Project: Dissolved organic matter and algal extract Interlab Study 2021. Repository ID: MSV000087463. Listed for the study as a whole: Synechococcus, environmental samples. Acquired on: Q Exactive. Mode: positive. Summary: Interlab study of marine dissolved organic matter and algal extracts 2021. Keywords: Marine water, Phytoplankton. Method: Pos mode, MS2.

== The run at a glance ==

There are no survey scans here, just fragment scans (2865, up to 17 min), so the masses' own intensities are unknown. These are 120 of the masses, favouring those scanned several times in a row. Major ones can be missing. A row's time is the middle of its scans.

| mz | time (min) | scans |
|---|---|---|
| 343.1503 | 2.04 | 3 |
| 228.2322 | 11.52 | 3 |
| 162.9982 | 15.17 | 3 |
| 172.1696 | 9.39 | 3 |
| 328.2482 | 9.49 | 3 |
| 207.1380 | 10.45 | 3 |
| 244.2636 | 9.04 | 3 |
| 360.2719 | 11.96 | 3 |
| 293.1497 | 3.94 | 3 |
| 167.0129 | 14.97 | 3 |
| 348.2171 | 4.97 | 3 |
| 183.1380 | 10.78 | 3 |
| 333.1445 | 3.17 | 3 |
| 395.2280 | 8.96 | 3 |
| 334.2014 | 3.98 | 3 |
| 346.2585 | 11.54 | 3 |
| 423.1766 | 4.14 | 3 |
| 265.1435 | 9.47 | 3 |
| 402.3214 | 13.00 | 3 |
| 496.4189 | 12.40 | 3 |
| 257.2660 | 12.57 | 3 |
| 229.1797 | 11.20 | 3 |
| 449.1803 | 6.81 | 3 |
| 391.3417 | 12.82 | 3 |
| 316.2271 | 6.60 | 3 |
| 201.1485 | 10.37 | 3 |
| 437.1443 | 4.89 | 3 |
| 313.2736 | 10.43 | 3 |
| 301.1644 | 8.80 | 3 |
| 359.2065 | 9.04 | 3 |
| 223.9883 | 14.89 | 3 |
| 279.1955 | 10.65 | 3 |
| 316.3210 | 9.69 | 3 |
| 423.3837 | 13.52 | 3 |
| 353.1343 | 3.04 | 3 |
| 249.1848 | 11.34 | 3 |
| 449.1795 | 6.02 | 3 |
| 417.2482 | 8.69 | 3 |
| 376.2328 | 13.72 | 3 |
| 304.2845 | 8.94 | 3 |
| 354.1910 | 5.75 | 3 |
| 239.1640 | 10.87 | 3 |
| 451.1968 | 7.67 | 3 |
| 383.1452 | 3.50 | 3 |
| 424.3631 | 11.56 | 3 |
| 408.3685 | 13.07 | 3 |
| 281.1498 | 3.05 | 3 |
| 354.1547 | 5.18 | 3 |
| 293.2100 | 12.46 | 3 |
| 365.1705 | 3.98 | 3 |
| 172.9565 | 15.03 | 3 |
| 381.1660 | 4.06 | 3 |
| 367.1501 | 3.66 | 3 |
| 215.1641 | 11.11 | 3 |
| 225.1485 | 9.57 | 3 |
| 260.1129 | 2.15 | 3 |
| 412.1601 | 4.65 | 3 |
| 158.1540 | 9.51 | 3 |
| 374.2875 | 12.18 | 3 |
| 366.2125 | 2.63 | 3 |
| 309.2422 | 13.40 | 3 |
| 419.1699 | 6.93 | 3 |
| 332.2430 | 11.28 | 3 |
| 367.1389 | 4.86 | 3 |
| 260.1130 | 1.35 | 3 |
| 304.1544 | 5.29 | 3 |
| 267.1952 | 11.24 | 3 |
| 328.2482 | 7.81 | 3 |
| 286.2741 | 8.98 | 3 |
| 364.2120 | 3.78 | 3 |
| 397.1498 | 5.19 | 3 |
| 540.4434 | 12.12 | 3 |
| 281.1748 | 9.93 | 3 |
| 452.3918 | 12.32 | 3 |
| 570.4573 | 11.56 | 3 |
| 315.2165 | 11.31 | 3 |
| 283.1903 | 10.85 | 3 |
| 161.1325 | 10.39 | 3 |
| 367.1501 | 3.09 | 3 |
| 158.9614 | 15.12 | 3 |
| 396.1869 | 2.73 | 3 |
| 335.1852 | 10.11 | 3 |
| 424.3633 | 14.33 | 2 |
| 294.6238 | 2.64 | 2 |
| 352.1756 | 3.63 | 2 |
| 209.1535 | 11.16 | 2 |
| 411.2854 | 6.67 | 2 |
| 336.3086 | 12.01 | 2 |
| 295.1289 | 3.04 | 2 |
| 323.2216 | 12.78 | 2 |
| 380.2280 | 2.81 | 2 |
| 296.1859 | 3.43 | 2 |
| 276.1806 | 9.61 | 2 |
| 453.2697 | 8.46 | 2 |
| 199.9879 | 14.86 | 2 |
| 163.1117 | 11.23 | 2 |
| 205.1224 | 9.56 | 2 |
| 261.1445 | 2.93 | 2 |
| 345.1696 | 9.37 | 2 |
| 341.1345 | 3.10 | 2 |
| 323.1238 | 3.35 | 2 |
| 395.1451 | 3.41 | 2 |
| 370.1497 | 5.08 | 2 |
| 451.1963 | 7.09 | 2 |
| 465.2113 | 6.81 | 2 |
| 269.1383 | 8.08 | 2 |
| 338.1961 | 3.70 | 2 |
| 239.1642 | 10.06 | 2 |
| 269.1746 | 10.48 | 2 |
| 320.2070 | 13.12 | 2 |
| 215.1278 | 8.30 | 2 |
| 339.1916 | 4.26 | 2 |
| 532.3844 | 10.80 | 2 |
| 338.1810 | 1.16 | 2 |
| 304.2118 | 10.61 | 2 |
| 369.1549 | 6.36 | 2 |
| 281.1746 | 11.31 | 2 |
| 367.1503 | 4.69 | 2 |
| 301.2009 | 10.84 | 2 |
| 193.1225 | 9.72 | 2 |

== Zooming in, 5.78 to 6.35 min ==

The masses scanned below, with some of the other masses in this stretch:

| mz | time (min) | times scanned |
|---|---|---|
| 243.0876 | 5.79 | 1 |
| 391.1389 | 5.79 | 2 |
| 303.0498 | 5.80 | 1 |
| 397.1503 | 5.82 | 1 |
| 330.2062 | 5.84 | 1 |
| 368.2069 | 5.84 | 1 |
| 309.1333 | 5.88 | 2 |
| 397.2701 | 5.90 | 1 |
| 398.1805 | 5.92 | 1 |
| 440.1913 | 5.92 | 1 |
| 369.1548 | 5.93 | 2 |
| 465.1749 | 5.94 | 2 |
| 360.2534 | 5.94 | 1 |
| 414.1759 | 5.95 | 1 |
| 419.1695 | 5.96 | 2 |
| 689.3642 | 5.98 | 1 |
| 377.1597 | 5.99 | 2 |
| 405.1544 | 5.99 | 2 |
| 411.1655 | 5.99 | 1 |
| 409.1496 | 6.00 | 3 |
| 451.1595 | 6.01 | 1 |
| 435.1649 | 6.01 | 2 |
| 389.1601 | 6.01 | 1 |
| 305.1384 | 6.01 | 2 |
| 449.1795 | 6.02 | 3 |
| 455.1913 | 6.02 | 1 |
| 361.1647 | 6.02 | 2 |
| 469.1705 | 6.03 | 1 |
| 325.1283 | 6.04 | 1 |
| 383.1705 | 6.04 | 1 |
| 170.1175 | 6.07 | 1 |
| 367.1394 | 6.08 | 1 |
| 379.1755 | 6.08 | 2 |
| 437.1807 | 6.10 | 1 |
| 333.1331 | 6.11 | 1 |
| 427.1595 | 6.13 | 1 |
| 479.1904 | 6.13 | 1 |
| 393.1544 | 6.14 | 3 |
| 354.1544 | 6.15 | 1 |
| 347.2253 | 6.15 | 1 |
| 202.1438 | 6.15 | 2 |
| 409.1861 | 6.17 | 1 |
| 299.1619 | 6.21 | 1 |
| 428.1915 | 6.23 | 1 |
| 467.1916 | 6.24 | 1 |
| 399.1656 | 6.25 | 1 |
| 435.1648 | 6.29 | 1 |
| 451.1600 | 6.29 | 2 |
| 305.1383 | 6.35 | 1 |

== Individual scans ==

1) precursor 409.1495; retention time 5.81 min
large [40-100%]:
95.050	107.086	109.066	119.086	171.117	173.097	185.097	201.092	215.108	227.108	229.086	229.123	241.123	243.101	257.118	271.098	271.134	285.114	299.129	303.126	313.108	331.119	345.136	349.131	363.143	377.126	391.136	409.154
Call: Ion C20H25O9+, likely [M+H]+ of C20H24O9; structure open. (p = 0.98).
Peaks: 95.050 = C6H7O+ | 107.086 = C8H11+ | 109.066 = C7H9O+ | 119.086 = C9H11+ | 171.117 = C13H15+ | 173.097 = C12H13O+ | 185.097 = C13H13O+ | 201.092 = C13H13O2+ | 215.108 = C14H15O2+ | 227.108 = C15H15O2+ | 241.123 = C16H17O2+ | 257.118 = C16H17O3+ | 271.098 = C16H15O4+ | 271.134 = C17H19O3+ | 285.114 = C17H17O4+ | 299.129 = C18H19O4+ | 303.126 = C17H19O5+ | 313.108 = C18H17O5+ | 331.119 = C18H19O6+ (loss of C2H6O3) | 345.136 = C19H21O6+ (loss of CH2O2 + H2O) | 349.131 = C18H21O7+ (loss of C2H4O2) | 377.126 = C19H21O8+ (loss of CH4O) | 409.154 = C20H25O9+ (precursor)

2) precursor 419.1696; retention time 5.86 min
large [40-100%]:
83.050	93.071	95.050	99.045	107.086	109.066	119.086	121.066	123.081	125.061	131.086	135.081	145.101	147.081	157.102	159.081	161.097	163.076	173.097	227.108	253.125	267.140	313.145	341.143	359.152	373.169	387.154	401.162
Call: The ion is C22H27O8+. (p = 1.00).
Peaks: 83.050 = C5H7O+ | 93.071 = C7H9+ | 95.050 = C6H7O+ | 99.045 = C5H7O2+ | 107.086 = C8H11+ | 109.066 = C7H9O+ | 119.086 = C9H11+ | 121.066 = C8H9O+ | 125.061 = C7H9O2+ | 131.086 = C10H11+ | 147.081 = C10H11O+ | 157.102 = C12H13+ | 159.081 = C11H11O+ | 161.097 = C11H13O+ | 163.076 = C10H11O2+ | 173.097 = C12H13O+ | 227.108 = C15H15O2+ | 253.125 = C17H17O2+ | 267.140 = C18H19O2+ | 313.145 = C19H21O4+ | 359.152 = C20H23O6+ (loss of C2H4O2) | 401.162 = C22H25O7+ (loss of H2O)

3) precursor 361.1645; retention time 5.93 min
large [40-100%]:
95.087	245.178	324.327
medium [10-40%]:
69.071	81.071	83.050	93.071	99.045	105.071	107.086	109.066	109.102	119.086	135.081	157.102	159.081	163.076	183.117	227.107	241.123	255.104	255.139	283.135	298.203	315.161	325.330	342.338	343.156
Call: Ion C20H25O6+, likely [M+H]+ of C20H24O6; structure open. (p = 0.80).
Peaks: 69.071 = C5H9+ | 81.071 = C6H9+ | 83.050 = C5H7O+ | 93.071 = C7H9+ | 95.087 = C7H11+ | 99.045 = C5H7O2+ | 105.071 = C8H9+ | 107.086 = C8H11+ | 109.066 = C7H9O+ | 109.102 = C8H13+ | 119.086 = C9H11+ | 157.102 = C12H13+ | 159.081 = C11H11O+ | 163.076 = C10H11O2+ | 183.117 = C14H15+ | 227.107 = C15H15O2+ | 241.123 = C16H17O2+ | 255.104 = C16H15O3+ | 255.139 = C17H19O2+ | 283.135 = C18H19O3+ (loss of C2H6O3) | 315.161 = C19H23O4+ (loss of CH2O2) | 343.156 = C20H23O5+ (loss of H2O)
Possible structures for C20H24O6 [M+H]+ (probability): Triptolide, CC(C)C12OC1C1OC13C1(C)CCC4=C(COC4=O)C1CC1OC13C2O: 0.06 | CC(C)C12OC1C13OC1CC1C4=C(CCC1(C)C31OC1C2O)C(=O)OC4: 0.05 | something else: 0.89

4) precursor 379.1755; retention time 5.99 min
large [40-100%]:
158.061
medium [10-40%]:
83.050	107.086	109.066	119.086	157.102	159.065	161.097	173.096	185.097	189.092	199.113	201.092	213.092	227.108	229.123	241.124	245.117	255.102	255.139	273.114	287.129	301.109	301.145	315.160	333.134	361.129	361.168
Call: Ion C20H27O7+, likely [M+H]+ of C20H26O7; structure open. (p = 0.98).
Peaks: 83.050 = C5H7O+ | 107.086 = C8H11+ | 109.066 = C7H9O+ | 119.086 = C9H11+ | 157.102 = C12H13+ | 161.097 = C11H13O+ | 173.096 = C12H13O+ | 185.097 = C13H13O+ | 189.092 = C12H13O2+ | 199.113 = C14H15O+ | 201.092 = C13H13O2+ | 213.092 = C14H13O2+ | 227.108 = C15H15O2+ | 229.123 = C15H17O2+ | 241.124 = C16H17O2+ | 255.139 = C17H19O2+ | 273.114 = C16H17O4+ | 287.129 = C17H19O4+ (loss of C3H8O3) | 301.109 = C17H17O5+ | 301.145 = C18H21O4+ (loss of C2H6O3) | 315.160 = C19H23O4+ (loss of CH2O2 + H2O) | 333.134 = C18H21O6+ (loss of C2H6O) | 361.168 = C20H25O6+ (loss of H2O)

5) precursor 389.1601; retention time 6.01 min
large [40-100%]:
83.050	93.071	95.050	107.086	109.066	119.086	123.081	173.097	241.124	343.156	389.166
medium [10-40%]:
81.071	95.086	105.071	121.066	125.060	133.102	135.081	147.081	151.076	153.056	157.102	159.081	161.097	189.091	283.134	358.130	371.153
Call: Ion C21H25O7+, likely [M+H]+ of C21H24O7; structure open. (p = 0.84).
Peaks: 81.071 = C6H9+ | 83.050 = C5H7O+ | 93.071 = C7H9+ | 95.050 = C6H7O+ | 95.086 = C7H11+ | 105.071 = C8H9+ | 107.086 = C8H11+ | 109.066 = C7H9O+ | 119.086 = C9H11+ | 121.066 = C8H9O+ | 125.060 = C7H9O2+ | 147.081 = C10H11O+ | 151.076 = C9H11O2+ | 153.056 = C8H9O3+ | 157.102 = C12H13+ | 159.081 = C11H11O+ | 161.097 = C11H13O+ | 173.097 = C12H13O+ | 241.124 = C16H17O2+ | 283.134 = C18H19O3+ | 343.156 = C20H23O5+ (loss of CH2O2) | 389.166 = C21H25O7+ (precursor)

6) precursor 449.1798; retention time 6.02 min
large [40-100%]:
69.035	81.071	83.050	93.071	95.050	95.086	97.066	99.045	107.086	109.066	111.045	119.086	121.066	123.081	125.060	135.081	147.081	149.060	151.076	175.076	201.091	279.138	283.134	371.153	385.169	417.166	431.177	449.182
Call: Ion C23H29O9+, likely [M+H]+ of C23H28O9; structure open. (p = 0.84).
Peaks: 69.035 = C4H5O+ | 81.071 = C6H9+ | 83.050 = C5H7O+ | 93.071 = C7H9+ | 95.050 = C6H7O+ | 95.086 = C7H11+ | 97.066 = C6H9O+ | 99.045 = C5H7O2+ | 107.086 = C8H11+ | 109.066 = C7H9O+ | 111.045 = C6H7O2+ | 119.086 = C9H11+ | 121.066 = C8H9O+ | 125.060 = C7H9O2+ | 147.081 = C10H11O+ | 149.060 = C9H9O2+ | 151.076 = C9H11O2+ | 175.076 = C11H11O2+ | 201.091 = C13H13O2+ | 283.134 = C18H19O3+ | 449.182 = C23H29O9+ (precursor)

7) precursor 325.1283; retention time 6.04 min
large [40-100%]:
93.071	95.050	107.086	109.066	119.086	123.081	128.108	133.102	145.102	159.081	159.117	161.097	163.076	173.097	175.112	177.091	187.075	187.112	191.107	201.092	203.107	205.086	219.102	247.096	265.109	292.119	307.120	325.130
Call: Ion C16H21O7+, likely [M+H]+ of C16H20O7; structure open. (p = 0.90).
Peaks: 93.071 = C7H9+ | 95.050 = C6H7O+ | 107.086 = C8H11+ | 109.066 = C7H9O+ | 119.086 = C9H11+ | 159.081 = C11H11O+ | 159.117 = C12H15+ | 161.097 = C11H13O+ | 163.076 = C10H11O2+ | 173.097 = C12H13O+ | 175.112 = C12H15O+ | 177.091 = C11H13O2+ | 187.112 = C13H15O+ | 191.107 = C12H15O2+ | 201.092 = C13H13O2+ | 203.107 = C13H15O2+ | 265.109 = C14H17O5+ (loss of C2H4O2) | 307.120 = C16H19O6+ (loss of H2O) | 325.130 = C16H21O7+ (precursor)

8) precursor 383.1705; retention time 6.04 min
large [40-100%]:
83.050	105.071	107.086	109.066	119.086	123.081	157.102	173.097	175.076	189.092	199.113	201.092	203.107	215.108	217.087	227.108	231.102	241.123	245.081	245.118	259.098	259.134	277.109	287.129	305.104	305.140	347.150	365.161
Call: Ion C19H27O8+, likely [M+H]+ of C19H26O8; structure open. (p = 0.91).
Peaks: 83.050 = C5H7O+ | 105.071 = C8H9+ | 107.086 = C8H11+ | 109.066 = C7H9O+ | 119.086 = C9H11+ | 157.102 = C12H13+ | 173.097 = C12H13O+ | 175.076 = C11H11O2+ | 189.092 = C12H13O2+ | 199.113 = C14H15O+ | 201.092 = C13H13O2+ | 203.107 = C13H15O2+ | 215.108 = C14H15O2+ | 217.087 = C13H13O3+ | 231.102 = C14H15O3+ | 241.123 = C16H17O2+ | 245.118 = C15H17O3+ | 259.134 = C16H19O3+ | 277.109 = C15H17O5+ | 287.129 = C17H19O4+ | 305.104 = C16H17O6+ | 305.140 = C17H21O5+ (loss of C2H6O3) | 347.150 = C19H23O6+ (loss of 2 H2O) | 365.161 = C19H25O7+ (loss of H2O)

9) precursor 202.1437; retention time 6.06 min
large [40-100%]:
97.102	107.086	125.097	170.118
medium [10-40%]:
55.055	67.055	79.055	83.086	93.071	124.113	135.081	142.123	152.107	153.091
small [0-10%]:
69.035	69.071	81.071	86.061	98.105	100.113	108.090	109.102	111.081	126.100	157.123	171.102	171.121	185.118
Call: Ion C10H20NO3+, likely [M+H]+ of C10H19NO3; structure open. (p = 0.99).
Peaks: 55.055 = C4H7+ | 67.055 = C5H7+ | 69.035 = C4H5O+ | 69.071 = C5H9+ | 79.055 = C6H7+ | 81.071 = C6H9+ | 83.086 = C6H11+ | 93.071 = C7H9+ | 97.102 = C7H13+ | 107.086 = C8H11+ | 109.102 = C8H13+ (loss of C2H7NO3) | 124.113 = C8H14N+ (loss of C2H6O3) | 125.097 = C8H13O+ (loss of C2H7NO2) | 142.123 = C8H16NO+ (loss of C2H4O2) | 152.107 = C9H14NO+ | 153.091 = C9H13O2+ | 157.123 = C9H17O2+ (loss of CH3NO) | 170.118 = C9H16NO2+ (loss of CH4O) | 171.102 = C9H15O3+ (loss of CH5N)
Possible structures for C10H19NO3 [M+H]+ (probability): methyl 9-amino-9-oxononanoate, COC(=O)CCCCCCCC(N)=O: 0.42 | 10-amino-10-oxodecanoic acid, NC(=O)CCCCCCCCC(=O)O: 0.03 | 8-amino-3,6-dimethyl-8-oxooctanoic acid, CC(CCC(C)CC(=O)O)CC(N)=O: 0.03 | something else: 0.52

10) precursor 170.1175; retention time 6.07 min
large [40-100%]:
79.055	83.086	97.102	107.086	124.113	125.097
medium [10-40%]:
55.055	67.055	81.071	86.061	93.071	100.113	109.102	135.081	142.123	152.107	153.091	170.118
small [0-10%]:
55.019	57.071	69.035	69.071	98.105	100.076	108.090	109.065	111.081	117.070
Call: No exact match. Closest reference: Azelaic acid, O=C(O)CCCCCCCC(=O)O ([M+H-H2O]+ 171.1016), shifted by -0.9840 (+HN -O). That gives C9H16NO2+. Treat the relationship as a lead only.
Peaks: 55.019 = C3H3O+ | 55.055 = C4H7+ | 67.055 = C5H7+ | 69.035 = C4H5O+ | 69.071 = C5H9+ | 79.055 = C6H7+ (loss of C3H9NO2) | 81.071 = C6H9+ (loss of C3H7NO2) | 83.086 = C6H11+ (loss of C3H5NO2) | 93.071 = C7H9+ (loss of C2H7NO2) | 97.102 = C7H13+ (loss of C2H3NO2) | 100.113 = C6H14N+ (loss of C3H2O2) | 107.086 = C8H11+ (loss of CH5NO2) | 109.065 = C7H9O+ (loss of C2H7NO) | 111.081 = C7H11O+ (loss of C2H5NO) | 124.113 = C8H14N+ (loss of CH2O2) | 125.097 = C8H13O+ (loss of CH3NO) | 152.107 = C9H14NO+ (loss of H2O) | 153.091 = C9H13O2+ (loss of NH3) | 170.118 = C9H16NO2+ (precursor)

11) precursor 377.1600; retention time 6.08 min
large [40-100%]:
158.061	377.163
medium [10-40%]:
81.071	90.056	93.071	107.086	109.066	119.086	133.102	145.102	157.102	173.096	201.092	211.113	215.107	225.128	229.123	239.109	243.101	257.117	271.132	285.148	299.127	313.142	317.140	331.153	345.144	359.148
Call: Ion C20H25O7+, likely [M+H]+ of C20H24O7; structure open. This scan alone may not settle the call. (p = 0.84).
Peaks: 81.071 = C6H9+ | 93.071 = C7H9+ | 107.086 = C8H11+ | 109.066 = C7H9O+ | 119.086 = C9H11+ | 157.102 = C12H13+ | 173.096 = C12H13O+ | 201.092 = C13H13O2+ | 211.113 = C15H15O+ | 215.107 = C14H15O2+ | 225.128 = C16H17O+ | 229.123 = C15H17O2+ | 239.109 = C16H15O2+ | 317.140 = C18H21O5+ (loss of C2H4O2) | 377.163 = C20H25O7+ (precursor)

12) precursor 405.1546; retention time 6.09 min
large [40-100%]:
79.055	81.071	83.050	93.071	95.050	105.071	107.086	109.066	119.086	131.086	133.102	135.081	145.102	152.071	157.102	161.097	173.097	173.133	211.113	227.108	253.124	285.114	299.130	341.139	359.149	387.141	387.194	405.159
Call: Ion C21H25O8+, likely [M+H]+ of C21H24O8; structure open. (p = 0.83).
Peaks: 79.055 = C6H7+ | 81.071 = C6H9+ | 83.050 = C5H7O+ | 93.071 = C7H9+ | 95.050 = C6H7O+ | 105.071 = C8H9+ | 107.086 = C8H11+ | 109.066 = C7H9O+ | 119.086 = C9H11+ | 131.086 = C10H11+ | 157.102 = C12H13+ | 161.097 = C11H13O+ | 173.097 = C12H13O+ | 173.133 = C13H17+ | 211.113 = C15H15O+ | 227.108 = C15H15O2+ | 253.124 = C17H17O2+ | 285.114 = C17H17O4+ | 299.130 = C18H19O4+ | 405.159 = C21H25O8+ (precursor)

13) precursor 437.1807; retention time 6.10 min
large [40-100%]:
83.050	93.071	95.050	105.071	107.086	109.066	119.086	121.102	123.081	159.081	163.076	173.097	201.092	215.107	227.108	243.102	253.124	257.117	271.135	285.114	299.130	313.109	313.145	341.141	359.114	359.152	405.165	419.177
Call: Ion C22H29O9+, likely [M+H]+ of C22H28O9; structure open. (p = 0.83).
Peaks: 83.050 = C5H7O+ | 93.071 = C7H9+ | 95.050 = C6H7O+ | 105.071 = C8H9+ | 107.086 = C8H11+ | 109.066 = C7H9O+ | 119.086 = C9H11+ | 159.081 = C11H11O+ | 163.076 = C10H11O2+ | 173.097 = C12H13O+ | 201.092 = C13H13O2+ | 215.107 = C14H15O2+ | 227.108 = C15H15O2+ | 253.124 = C17H17O2+ | 271.135 = C17H19O3+ | 285.114 = C17H17O4+ | 299.130 = C18H19O4+ | 313.145 = C19H21O4+ | 341.141 = C20H21O5+ | 359.114 = C19H19O7+ | 359.152 = C20H23O6+ (loss of C2H6O3)

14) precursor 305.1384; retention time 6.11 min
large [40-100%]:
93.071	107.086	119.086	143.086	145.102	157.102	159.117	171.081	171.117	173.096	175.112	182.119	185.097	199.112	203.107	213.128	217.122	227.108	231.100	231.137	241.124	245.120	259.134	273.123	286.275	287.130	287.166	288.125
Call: The ion is C17H21O5+. (p = 1.00).
Peaks: 93.071 = C7H9+ | 107.086 = C8H11+ | 119.086 = C9H11+ | 143.086 = C11H11+ | 157.102 = C12H13+ | 159.117 = C12H15+ | 171.081 = C12H11O+ | 171.117 = C13H15+ | 173.096 = C12H13O+ | 175.112 = C12H15O+ | 185.097 = C13H13O+ | 199.112 = C14H15O+ | 213.128 = C15H17O+ (loss of C2H4O4) | 227.108 = C15H15O2+ (loss of C2H6O3) | 241.124 = C16H17O2+ (loss of CH2O2 + H2O) | 259.134 = C16H19O3+ (loss of CH2O2) | 287.130 = C17H19O4+ (loss of H2O)

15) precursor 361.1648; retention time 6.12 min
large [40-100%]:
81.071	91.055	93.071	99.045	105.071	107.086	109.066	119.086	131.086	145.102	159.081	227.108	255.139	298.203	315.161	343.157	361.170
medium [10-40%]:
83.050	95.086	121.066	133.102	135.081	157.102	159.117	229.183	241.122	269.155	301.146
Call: [M+H]+ of C20H24O6, probably Triptolide, CC(C)C12OC1C1OC13C1(C)CCC4=C(COC4=O)C1CC1OC13C2O. (p = 0.78).
Peaks: 81.071 = C6H9+ | 83.050 = C5H7O+ | 91.055 = C7H7+ | 93.071 = C7H9+ | 95.086 = C7H11+ | 99.045 = C5H7O2+ | 105.071 = C8H9+ | 107.086 = C8H11+ | 109.066 = C7H9O+ | 119.086 = C9H11+ | 121.066 = C8H9O+ | 131.086 = C10H11+ | 157.102 = C12H13+ | 159.081 = C11H11O+ | 159.117 = C12H15+ | 227.108 = C15H15O2+ | 255.139 = C17H19O2+ | 269.155 = C18H21O2+ (loss of C2H4O4) | 301.146 = C18H21O4+ (loss of C2H4O2) | 315.161 = C19H23O4+ (loss of CH2O2) | 343.157 = C20H23O5+ (loss of H2O) | 361.170 = C20H25O6+ (precursor)
Possible structures for C20H24O6 [M+H]+ (probability): Triptolide, CC(C)C12OC1C1OC13C1(C)CCC4=C(COC4=O)C1CC1OC13C2O: 0.78 | CC(C)C12OC13CC1(O3)C3(C)CCC4=C(COC4=O)C3CC3OC31C2O: 0.03 | something else: 0.19

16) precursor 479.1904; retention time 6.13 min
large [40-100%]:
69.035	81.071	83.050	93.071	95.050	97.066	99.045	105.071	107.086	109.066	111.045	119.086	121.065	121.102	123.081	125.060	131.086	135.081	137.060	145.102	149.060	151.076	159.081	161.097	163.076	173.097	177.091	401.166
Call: Ion C24H31O10+, likely [M+H]+ of C24H30O10; structure open. (p = 0.90).
Peaks: 69.035 = C4H5O+ | 81.071 = C6H9+ | 83.050 = C5H7O+ | 93.071 = C7H9+ | 95.050 = C6H7O+ | 97.066 = C6H9O+ | 99.045 = C5H7O2+ | 105.071 = C8H9+ | 107.086 = C8H11+ | 109.066 = C7H9O+ | 111.045 = C6H7O2+ | 119.086 = C9H11+ | 121.065 = C8H9O+ | 125.060 = C7H9O2+ | 131.086 = C10H11+ | 137.060 = C8H9O2+ | 149.060 = C9H9O2+ | 151.076 = C9H11O2+ | 159.081 = C11H11O+ | 161.097 = C11H13O+ | 163.076 = C10H11O2+ | 173.097 = C12H13O+

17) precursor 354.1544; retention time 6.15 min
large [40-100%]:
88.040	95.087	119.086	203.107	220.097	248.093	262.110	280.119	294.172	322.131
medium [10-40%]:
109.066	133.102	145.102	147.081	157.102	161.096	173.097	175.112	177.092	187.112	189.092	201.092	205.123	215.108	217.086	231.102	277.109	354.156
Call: The ion is C17H24NO7+. (p = 0.93).
Peaks: 88.040 = C3H6NO2+ | 95.087 = C7H11+ | 109.066 = C7H9O+ | 119.086 = C9H11+ | 147.081 = C10H11O+ | 157.102 = C12H13+ | 161.096 = C11H13O+ | 173.097 = C12H13O+ | 175.112 = C12H15O+ | 177.092 = C11H13O2+ | 187.112 = C13H15O+ | 189.092 = C12H13O2+ | 201.092 = C13H13O2+ | 203.107 = C13H15O2+ | 205.123 = C13H17O2+ | 215.108 = C14H15O2+ | 217.086 = C13H13O3+ | 220.097 = C12H14NO3+ | 231.102 = C14H15O3+ | 248.093 = C13H14NO4+ | 262.110 = C14H16NO4+ (loss of C3H8O3) | 277.109 = C15H17O5+ (loss of C2H7NO2) | 322.131 = C16H20NO6+ (loss of CH4O) | 354.156 = C17H24NO7+ (precursor)

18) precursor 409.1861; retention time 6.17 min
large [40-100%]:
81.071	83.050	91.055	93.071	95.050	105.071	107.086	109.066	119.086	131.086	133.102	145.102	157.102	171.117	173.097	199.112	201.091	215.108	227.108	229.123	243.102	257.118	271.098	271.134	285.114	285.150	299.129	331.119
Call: The ion is C21H29O8+. Another ion of the same compound would help confirm this. (p = 0.93).
Peaks: 81.071 = C6H9+ | 83.050 = C5H7O+ | 91.055 = C7H7+ | 93.071 = C7H9+ | 95.050 = C6H7O+ | 105.071 = C8H9+ | 107.086 = C8H11+ | 109.066 = C7H9O+ | 119.086 = C9H11+ | 131.086 = C10H11+ | 157.102 = C12H13+ | 171.117 = C13H15+ | 173.097 = C12H13O+ | 199.112 = C14H15O+ | 201.091 = C13H13O2+ | 215.108 = C14H15O2+ | 227.108 = C15H15O2+ | 243.102 = C15H15O3+ | 257.118 = C16H17O3+ | 271.134 = C17H19O3+ | 285.150 = C18H21O3+ | 299.129 = C18H19O4+ | 331.119 = C18H19O6+

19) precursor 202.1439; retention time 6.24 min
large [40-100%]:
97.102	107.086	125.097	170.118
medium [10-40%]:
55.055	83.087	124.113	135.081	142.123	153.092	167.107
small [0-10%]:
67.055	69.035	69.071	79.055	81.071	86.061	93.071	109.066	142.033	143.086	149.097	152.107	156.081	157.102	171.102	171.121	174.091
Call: Ion C10H20NO3+, likely [M+H]+ of C10H19NO3; structure open. (p = 0.96).
Peaks: 55.055 = C4H7+ | 67.055 = C5H7+ | 69.035 = C4H5O+ | 69.071 = C5H9+ | 79.055 = C6H7+ | 81.071 = C6H9+ | 83.087 = C6H11+ | 86.061 = C4H8NO+ | 93.071 = C7H9+ | 97.102 = C7H13+ | 107.086 = C8H11+ | 109.066 = C7H9O+ | 124.113 = C8H14N+ (loss of C2H6O3) | 125.097 = C8H13O+ (loss of C2H7NO2) | 142.123 = C8H16NO+ (loss of C2H4O2) | 149.097 = C10H13O+ (loss of 2 H2O + NH3) | 152.107 = C9H14NO+ | 153.092 = C9H13O2+ | 167.107 = C10H15O2+ (loss of H2O + NH3) | 170.118 = C9H16NO2+ (loss of CH4O) | 171.102 = C9H15O3+ (loss of CH5N)
Possible structures for C10H19NO3 [M+H]+ (probability): methyl 9-amino-9-oxononanoate, COC(=O)CCCCCCCC(N)=O: 0.42 | 10-amino-10-oxodecanoic acid, NC(=O)CCCCCCCCC(=O)O: 0.03 | 8-amino-3,6-dimethyl-8-oxooctanoic acid, CC(CCC(C)CC(=O)O)CC(N)=O: 0.03 | something else: 0.52

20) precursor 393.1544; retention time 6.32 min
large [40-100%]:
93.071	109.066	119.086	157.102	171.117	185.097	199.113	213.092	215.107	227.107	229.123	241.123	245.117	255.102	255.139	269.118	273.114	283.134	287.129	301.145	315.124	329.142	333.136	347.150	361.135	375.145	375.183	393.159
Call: Ion C20H25O8+, likely [M+H]+ of C20H24O8; structure open. (p = 0.86).
Peaks: 93.071 = C7H9+ | 109.066 = C7H9O+ | 119.086 = C9H11+ | 157.102 = C12H13+ | 171.117 = C13H15+ | 185.097 = C13H13O+ | 199.113 = C14H15O+ | 213.092 = C14H13O2+ | 215.107 = C14H15O2+ | 227.107 = C15H15O2+ | 229.123 = C15H17O2+ | 241.123 = C16H17O2+ | 255.102 = C16H15O3+ | 255.139 = C17H19O2+ | 269.118 = C17H17O3+ | 273.114 = C16H17O4+ | 283.134 = C18H19O3+ | 287.129 = C17H19O4+ | 301.145 = C18H21O4+ (loss of C2H4O4) | 315.124 = C18H19O5+ (loss of C2H6O3) | 333.136 = C18H21O6+ (loss of C2H4O2) | 347.150 = C19H23O6+ (loss of CH2O2) | 393.159 = C20H25O8+ (precursor)

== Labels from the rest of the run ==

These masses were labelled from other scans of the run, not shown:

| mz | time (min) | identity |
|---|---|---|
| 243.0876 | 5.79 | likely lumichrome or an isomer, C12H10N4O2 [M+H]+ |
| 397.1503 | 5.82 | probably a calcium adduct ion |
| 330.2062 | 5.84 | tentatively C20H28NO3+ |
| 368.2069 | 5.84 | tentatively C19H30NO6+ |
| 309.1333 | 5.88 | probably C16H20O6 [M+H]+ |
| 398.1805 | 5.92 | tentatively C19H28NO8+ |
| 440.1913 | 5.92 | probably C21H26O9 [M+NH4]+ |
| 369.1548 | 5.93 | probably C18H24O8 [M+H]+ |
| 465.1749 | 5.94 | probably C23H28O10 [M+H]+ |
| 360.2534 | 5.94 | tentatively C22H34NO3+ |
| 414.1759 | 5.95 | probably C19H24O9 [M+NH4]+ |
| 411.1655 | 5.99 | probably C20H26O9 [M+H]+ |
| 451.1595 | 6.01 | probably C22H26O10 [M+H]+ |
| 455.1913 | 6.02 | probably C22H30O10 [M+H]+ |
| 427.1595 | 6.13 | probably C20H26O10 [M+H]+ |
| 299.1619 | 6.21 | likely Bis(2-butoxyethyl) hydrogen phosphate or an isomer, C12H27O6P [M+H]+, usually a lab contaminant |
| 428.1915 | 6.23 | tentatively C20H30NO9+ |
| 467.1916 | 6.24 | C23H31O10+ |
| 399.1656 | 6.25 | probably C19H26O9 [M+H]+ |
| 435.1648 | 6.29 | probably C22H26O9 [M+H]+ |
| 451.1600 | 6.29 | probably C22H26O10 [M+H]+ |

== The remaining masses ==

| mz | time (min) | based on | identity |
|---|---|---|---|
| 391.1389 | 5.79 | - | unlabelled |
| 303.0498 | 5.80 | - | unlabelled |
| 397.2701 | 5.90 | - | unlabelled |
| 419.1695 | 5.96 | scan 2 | C22H27O8+ |
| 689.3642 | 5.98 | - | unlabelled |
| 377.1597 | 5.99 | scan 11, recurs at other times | probably C20H24O7 [M+H]+ (perhaps background, or a peak's tail) |
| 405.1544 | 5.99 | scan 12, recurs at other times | probably C21H24O8 [M+H]+ (perhaps background, or a peak's tail) |
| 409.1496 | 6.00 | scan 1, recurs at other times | probably C20H24O9 [M+H]+ (perhaps background, or a peak's tail) |
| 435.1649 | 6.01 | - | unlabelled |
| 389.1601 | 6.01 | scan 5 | probably C21H24O7 [M+H]+ |
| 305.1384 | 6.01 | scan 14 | C17H21O5+ |
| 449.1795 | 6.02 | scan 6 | probably C23H28O9 [M+H]+ |
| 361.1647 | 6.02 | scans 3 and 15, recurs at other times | likely Triptolide, C20H24O6 [M+H]+ (perhaps background, or a peak's tail) |
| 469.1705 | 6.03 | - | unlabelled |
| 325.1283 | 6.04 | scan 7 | probably C16H20O7 [M+H]+ |
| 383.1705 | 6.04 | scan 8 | probably C19H26O8 [M+H]+ |
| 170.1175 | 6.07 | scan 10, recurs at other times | C9H16NO2+ (perhaps background, or a peak's tail) |
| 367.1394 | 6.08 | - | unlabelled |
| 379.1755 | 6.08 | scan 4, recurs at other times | probably C20H26O7 [M+H]+ (perhaps background, or a peak's tail) |
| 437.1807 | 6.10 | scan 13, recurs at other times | probably C22H28O9 [M+H]+ (perhaps background, or a peak's tail) |
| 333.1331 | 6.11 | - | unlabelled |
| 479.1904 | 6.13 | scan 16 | probably C24H30O10 [M+H]+ |
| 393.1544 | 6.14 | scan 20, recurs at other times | probably C20H24O8 [M+H]+ (perhaps background, or a peak's tail) |
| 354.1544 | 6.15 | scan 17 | C17H24NO7+ |
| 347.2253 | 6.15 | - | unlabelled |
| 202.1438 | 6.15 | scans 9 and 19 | probably C10H19NO3 [M+H]+ |
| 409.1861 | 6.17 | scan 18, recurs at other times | probably C21H29O8+ (perhaps background, or a peak's tail) |
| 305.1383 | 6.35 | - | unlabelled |